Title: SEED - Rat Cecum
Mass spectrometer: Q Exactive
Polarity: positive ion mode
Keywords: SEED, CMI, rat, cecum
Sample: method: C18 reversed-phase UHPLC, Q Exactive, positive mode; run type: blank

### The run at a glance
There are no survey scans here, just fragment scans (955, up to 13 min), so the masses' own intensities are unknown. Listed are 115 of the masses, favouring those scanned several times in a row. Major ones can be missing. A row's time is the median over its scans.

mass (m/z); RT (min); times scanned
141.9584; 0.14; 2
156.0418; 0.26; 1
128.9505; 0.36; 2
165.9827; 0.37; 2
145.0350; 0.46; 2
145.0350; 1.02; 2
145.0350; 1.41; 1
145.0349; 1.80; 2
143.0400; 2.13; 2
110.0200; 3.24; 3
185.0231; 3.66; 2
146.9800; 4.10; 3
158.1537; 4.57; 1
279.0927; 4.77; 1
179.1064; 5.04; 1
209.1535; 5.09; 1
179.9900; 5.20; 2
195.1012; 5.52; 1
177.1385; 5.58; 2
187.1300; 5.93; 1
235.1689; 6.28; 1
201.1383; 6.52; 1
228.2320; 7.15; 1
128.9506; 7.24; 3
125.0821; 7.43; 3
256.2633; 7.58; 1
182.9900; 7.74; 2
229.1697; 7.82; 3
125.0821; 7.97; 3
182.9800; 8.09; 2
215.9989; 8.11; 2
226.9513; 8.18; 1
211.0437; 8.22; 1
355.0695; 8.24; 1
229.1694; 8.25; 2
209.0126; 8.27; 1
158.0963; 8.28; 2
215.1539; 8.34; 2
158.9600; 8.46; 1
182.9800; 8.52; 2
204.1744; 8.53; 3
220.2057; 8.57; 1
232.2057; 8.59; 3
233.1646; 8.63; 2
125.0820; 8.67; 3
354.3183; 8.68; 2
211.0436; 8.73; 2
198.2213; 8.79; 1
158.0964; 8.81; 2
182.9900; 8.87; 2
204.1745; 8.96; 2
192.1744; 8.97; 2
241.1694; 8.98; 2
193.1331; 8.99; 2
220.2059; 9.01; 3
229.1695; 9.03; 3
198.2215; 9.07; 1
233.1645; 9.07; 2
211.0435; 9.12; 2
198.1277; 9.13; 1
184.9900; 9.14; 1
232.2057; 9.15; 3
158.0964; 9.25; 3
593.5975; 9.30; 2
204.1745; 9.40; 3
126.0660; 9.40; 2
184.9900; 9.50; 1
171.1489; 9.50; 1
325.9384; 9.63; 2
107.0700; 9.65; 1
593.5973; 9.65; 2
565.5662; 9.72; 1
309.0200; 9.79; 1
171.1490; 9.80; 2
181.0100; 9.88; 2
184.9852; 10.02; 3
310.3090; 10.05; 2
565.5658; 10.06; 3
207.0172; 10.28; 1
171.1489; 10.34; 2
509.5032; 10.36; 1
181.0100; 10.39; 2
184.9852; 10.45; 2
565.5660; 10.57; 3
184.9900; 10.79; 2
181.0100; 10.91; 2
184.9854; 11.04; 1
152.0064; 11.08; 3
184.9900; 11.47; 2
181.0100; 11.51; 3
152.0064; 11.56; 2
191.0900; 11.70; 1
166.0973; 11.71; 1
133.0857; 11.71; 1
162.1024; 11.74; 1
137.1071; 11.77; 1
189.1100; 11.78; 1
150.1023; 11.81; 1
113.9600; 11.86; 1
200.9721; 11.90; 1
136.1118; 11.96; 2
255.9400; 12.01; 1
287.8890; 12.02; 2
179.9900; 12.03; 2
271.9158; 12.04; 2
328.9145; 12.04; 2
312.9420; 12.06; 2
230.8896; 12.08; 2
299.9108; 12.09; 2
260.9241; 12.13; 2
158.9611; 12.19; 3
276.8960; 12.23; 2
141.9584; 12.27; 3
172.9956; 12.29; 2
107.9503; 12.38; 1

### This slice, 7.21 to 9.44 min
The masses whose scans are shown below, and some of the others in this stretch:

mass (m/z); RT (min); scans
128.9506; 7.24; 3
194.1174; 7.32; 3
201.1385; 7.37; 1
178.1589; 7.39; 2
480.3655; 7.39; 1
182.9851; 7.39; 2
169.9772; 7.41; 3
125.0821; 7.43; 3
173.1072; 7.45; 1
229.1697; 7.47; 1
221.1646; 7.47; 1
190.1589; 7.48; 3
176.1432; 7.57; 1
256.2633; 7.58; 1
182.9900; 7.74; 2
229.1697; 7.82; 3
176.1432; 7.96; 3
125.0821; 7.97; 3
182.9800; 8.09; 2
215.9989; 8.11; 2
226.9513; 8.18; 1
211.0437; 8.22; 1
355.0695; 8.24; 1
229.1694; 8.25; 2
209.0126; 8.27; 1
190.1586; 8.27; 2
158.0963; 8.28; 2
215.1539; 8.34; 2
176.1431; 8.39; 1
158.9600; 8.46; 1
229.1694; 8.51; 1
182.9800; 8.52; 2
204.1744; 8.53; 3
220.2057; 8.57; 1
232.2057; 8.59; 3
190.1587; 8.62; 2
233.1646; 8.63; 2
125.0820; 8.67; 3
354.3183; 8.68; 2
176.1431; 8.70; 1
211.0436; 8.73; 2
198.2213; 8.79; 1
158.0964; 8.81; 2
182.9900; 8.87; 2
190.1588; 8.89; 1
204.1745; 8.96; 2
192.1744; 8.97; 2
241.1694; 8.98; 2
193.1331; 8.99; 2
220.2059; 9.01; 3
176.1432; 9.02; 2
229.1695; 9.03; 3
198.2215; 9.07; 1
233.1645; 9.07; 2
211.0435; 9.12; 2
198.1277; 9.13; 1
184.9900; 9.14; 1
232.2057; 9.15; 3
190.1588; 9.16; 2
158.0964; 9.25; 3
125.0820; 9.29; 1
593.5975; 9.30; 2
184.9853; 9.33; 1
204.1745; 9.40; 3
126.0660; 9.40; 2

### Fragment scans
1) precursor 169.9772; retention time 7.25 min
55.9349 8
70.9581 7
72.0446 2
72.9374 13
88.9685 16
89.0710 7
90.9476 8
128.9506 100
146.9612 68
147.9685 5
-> Likely inorganic or metal-containing ion.

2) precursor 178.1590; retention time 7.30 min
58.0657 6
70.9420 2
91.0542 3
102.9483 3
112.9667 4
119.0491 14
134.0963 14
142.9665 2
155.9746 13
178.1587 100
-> Best ion formula, uncertain: C12H20N+.

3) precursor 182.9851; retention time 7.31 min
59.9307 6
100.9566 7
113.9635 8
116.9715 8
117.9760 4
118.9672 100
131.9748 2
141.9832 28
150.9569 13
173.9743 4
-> Likely inorganic or metal-containing ion.

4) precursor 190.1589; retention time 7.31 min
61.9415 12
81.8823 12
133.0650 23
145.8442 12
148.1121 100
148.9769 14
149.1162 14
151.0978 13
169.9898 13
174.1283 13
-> Best ion formula, uncertain: C13H20N+. Some main peaks are unassigned, so the spectrum may be mixed.

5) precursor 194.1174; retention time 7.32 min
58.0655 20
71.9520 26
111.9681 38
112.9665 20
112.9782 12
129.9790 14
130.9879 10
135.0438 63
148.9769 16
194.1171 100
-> Ion C11H16NO2+, likely [M]+ of C11H16NO2; structure open.

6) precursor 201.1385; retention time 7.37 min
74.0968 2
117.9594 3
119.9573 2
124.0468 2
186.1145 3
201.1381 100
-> The ion is C13H17N2+. This scan alone may not settle the call.

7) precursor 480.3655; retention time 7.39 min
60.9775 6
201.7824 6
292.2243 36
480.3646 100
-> Best ion formula, uncertain: C26H51NNaO5+.
Peak formulas, by exact mass:
  480.3646: precursor
  292.2243: C16H31NNaO2+

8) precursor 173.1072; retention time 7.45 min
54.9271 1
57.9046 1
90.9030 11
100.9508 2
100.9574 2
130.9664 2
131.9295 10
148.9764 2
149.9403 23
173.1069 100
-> Likely inorganic or metal-containing ion.

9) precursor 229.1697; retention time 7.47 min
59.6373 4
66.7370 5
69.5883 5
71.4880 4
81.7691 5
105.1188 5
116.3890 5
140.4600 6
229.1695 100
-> Best ion formula, uncertain: C15H21N2+. This scan alone may not settle the call.

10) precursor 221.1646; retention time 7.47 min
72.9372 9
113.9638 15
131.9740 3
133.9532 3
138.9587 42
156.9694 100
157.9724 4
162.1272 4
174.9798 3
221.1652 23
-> Likely inorganic or metal-containing ion.

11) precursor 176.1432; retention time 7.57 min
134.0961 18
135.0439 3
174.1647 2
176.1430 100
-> The ion is C12H18N+.
Peak formulas, by exact mass:
  176.1430: precursor
  134.0961: C9H12N+ (C3H6 lost)

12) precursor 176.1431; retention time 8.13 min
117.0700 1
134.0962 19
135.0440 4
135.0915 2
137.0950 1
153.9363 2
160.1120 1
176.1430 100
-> The ion is C12H18N+.
Peak formulas, by exact mass:
  176.1430: precursor
  160.1120: C11H14N+ (CH4 lost)
  134.0962: C9H12N+ (C3H6 lost)
  117.0700: C9H9+ (C3H9N lost)

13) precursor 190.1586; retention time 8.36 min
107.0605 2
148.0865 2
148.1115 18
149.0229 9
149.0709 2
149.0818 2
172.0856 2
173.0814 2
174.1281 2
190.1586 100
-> The ion is C13H20N+.
Possible structures for C13H19N [M+H]+ (probability):
  3,3-dimethyl-6-propan-2-yl-1,2-dihydroindole, CC(C)c1ccc2c(c1)NCC2(C)C (0.04)
  2-methyl-8-propan-2-yl-1,2,3,4-tetrahydroquinoline, CC1CCc2cccc(C(C)C)c2N1 (0.04)
  3,3-dimethyl-7-propan-2-yl-1,2-dihydroindole, CC(C)c1cccc2c1NCC2(C)C (0.04)
  not listed (0.88)
Peak formulas, by exact mass:
  190.1586: precursor
  174.1281: C12H16N+ (CH4 lost)
  148.1115: C10H14N+ (C3H6 lost)

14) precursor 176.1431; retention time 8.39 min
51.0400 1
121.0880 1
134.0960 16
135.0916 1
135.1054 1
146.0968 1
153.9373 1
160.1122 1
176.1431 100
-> The ion is C12H18N+.
Peak formulas, by exact mass:
  176.1431: precursor
  160.1122: C11H14N+ (CH4 lost)
  146.0968: C10H12N+ (C2H6 lost)
  134.0960: C9H12N+ (C3H6 lost)

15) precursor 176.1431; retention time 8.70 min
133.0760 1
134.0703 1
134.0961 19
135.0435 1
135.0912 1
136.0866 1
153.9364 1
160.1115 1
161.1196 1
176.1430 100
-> The ion is C12H18N+.
Peak formulas, by exact mass:
  176.1430: precursor
  160.1115: C11H14N+ (CH4 lost)
  134.0961: C9H12N+ (C3H6 lost)

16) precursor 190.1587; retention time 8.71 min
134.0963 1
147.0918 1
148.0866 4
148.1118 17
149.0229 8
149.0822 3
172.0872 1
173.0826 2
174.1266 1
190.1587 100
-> The ion is C13H20N+.
Peak formulas, by exact mass:
  190.1587: precursor
  148.1118: C10H14N+ (C3H6 lost)
  134.0963: C9H12N+ (C4H8 lost)

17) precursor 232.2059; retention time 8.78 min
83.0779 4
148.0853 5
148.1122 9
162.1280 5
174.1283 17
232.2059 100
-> The ion is C16H26N+.
Peak formulas, by exact mass:
  232.2059: precursor
  174.1283: C12H16N+ (C4H10 lost)
  162.1280: C11H16N+ (C5H10 lost)
  148.1122: C10H14N+ (C6H12 lost)

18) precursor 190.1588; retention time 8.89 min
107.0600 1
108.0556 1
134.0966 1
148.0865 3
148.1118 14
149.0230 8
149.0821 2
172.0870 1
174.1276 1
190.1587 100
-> The ion is C13H20N+.
Possible structures for C13H19N [M+H]+ (probability):
  3,3-dimethyl-6-propan-2-yl-1,2-dihydroindole, CC(C)c1ccc2c(c1)NCC2(C)C (0.04)
  2-methyl-8-propan-2-yl-1,2,3,4-tetrahydroquinoline, CC1CCc2cccc(C(C)C)c2N1 (0.04)
  3,3-dimethyl-7-propan-2-yl-1,2-dihydroindole, CC(C)c1cccc2c1NCC2(C)C (0.04)
  not listed (0.88)
Peak formulas, by exact mass:
  190.1587: precursor
  174.1276: C12H16N+ (CH4 lost)
  148.1118: C10H14N+ (C3H6 lost)
  134.0966: C9H12N+ (C4H8 lost)

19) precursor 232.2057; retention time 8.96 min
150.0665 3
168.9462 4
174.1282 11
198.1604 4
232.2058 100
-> The ion is C16H26N+.
Peak formulas, by exact mass:
  232.2058: precursor
  174.1282: C12H16N+ (C4H10 lost)

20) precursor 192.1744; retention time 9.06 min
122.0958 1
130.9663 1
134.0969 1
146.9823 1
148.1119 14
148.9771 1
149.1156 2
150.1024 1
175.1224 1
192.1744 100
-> The ion is C13H22N+.
Peak formulas, by exact mass:
  192.1744: precursor
  148.1119: C10H14N+ (C3H8 lost)
  134.0969: C9H12N+ (C4H10 lost)
  122.0958: C8H12N+ (C5H10 lost)

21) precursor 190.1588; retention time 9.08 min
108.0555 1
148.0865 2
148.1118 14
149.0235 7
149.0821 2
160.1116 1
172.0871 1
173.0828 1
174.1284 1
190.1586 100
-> The ion is C13H20N+.
Possible structures for C13H19N [M+H]+ (probability):
  3,3-dimethyl-6-propan-2-yl-1,2-dihydroindole, CC(C)c1ccc2c(c1)NCC2(C)C (0.04)
  2-methyl-8-propan-2-yl-1,2,3,4-tetrahydroquinoline, CC1CCc2cccc(C(C)C)c2N1 (0.04)
  3,3-dimethyl-7-propan-2-yl-1,2-dihydroindole, CC(C)c1cccc2c1NCC2(C)C (0.04)
  not listed (0.88)
Peak formulas, by exact mass:
  190.1586: precursor
  174.1284: C12H16N+ (CH4 lost)
  160.1116: C11H14N+ (C2H6 lost)
  148.1118: C10H14N+ (C3H6 lost)

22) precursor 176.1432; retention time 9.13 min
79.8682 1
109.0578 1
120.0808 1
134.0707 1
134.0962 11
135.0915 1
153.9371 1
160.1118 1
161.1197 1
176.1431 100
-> The ion is C12H18N+.
Peak formulas, by exact mass:
  176.1431: precursor
  160.1118: C11H14N+ (CH4 lost)
  134.0962: C9H12N+ (C3H6 lost)
  120.0808: C8H10N+ (C4H8 lost)

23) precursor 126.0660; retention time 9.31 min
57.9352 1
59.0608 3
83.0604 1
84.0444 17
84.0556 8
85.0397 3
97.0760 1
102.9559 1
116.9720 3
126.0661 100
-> Ion C5H8N3O+, likely [M+H]+ of C5H7N3O; structure open.
Possible structures for C5H7N3O [M+H]+ (probability):
  2-amino-4-hydroxy-6-methylpyrimidine, Cc1cc(O)nc(N)n1 (0.48)
  not listed (0.52)
Peak formulas, by exact mass:
  126.0661: precursor
  85.0397: C3H5N2O+ (C2H3N lost)
  84.0556: C3H6N3+ (C2H2O lost)
  84.0444: C4H6NO+ (CH2N2 lost)
  83.0604: C4H7N2+ (HNCO lost)
  59.0608: C2H7N2+ (C3HNO lost)

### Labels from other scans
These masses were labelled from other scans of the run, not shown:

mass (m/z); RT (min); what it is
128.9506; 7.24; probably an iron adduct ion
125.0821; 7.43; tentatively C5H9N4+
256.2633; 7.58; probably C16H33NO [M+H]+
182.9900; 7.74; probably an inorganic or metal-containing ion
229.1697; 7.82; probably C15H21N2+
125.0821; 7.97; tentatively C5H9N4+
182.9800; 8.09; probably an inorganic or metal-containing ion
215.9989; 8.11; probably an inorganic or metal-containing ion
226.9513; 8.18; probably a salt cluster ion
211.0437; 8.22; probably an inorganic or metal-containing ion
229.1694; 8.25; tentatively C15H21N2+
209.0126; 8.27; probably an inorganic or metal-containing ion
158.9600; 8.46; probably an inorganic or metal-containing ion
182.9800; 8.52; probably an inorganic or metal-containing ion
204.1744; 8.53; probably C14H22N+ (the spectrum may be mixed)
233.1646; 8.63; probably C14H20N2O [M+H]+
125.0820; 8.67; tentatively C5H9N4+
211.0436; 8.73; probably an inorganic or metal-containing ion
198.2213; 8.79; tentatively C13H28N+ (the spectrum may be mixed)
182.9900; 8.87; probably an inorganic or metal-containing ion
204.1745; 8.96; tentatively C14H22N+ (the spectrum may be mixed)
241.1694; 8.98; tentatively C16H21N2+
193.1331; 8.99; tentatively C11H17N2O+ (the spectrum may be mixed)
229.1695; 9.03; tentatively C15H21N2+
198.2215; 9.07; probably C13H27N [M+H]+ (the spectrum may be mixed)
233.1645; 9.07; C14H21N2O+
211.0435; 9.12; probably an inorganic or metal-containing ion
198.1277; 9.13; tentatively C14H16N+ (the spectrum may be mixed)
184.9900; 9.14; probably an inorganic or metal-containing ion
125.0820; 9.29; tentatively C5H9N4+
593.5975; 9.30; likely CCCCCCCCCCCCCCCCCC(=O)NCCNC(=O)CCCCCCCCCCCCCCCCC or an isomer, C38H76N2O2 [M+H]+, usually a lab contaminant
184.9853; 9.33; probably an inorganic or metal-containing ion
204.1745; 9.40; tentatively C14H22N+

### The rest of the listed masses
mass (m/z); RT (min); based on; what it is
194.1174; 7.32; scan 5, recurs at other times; probably C11H16NO2 [M]+ (perhaps background, or a peak's tail)
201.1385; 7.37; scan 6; probably C13H17N2+
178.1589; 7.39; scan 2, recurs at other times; tentatively C12H20N+ (perhaps background, or a peak's tail)
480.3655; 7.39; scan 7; tentatively C26H51NNaO5+
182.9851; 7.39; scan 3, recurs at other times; probably an inorganic or metal-containing ion (perhaps background, or a peak's tail)
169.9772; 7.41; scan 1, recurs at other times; probably an inorganic or metal-containing ion (perhaps background, or a peak's tail)
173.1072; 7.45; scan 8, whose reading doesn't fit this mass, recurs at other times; no label (perhaps background, or a peak's tail)
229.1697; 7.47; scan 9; tentatively C15H21N2+
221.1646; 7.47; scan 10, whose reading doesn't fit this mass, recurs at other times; no label (perhaps background, or a peak's tail)
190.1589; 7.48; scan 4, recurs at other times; tentatively C13H20N+ (the spectrum may be mixed) (perhaps background, or a peak's tail)
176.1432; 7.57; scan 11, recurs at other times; C12H18N+ (perhaps background, or a peak's tail)
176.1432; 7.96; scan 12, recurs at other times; C12H18N+ (perhaps background, or a peak's tail)
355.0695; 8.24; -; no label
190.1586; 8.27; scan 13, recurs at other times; C13H20N+ (perhaps background, or a peak's tail)
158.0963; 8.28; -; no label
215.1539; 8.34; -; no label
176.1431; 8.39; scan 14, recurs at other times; C12H18N+ (perhaps background, or a peak's tail)
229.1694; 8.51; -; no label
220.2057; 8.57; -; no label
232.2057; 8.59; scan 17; C16H26N+
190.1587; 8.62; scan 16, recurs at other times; C13H20N+ (perhaps background, or a peak's tail)
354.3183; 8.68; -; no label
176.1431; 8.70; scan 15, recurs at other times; C12H18N+ (perhaps background, or a peak's tail)
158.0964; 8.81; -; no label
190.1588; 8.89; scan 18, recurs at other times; C13H20N+ (perhaps background, or a peak's tail)
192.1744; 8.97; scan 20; C13H22N+
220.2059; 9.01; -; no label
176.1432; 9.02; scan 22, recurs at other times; C12H18N+ (perhaps background, or a peak's tail)
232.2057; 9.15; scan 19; C16H26N+
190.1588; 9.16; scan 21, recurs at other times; C13H20N+ (perhaps background, or a peak's tail)
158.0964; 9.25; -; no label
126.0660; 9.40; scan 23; probably C5H7N3O [M+H]+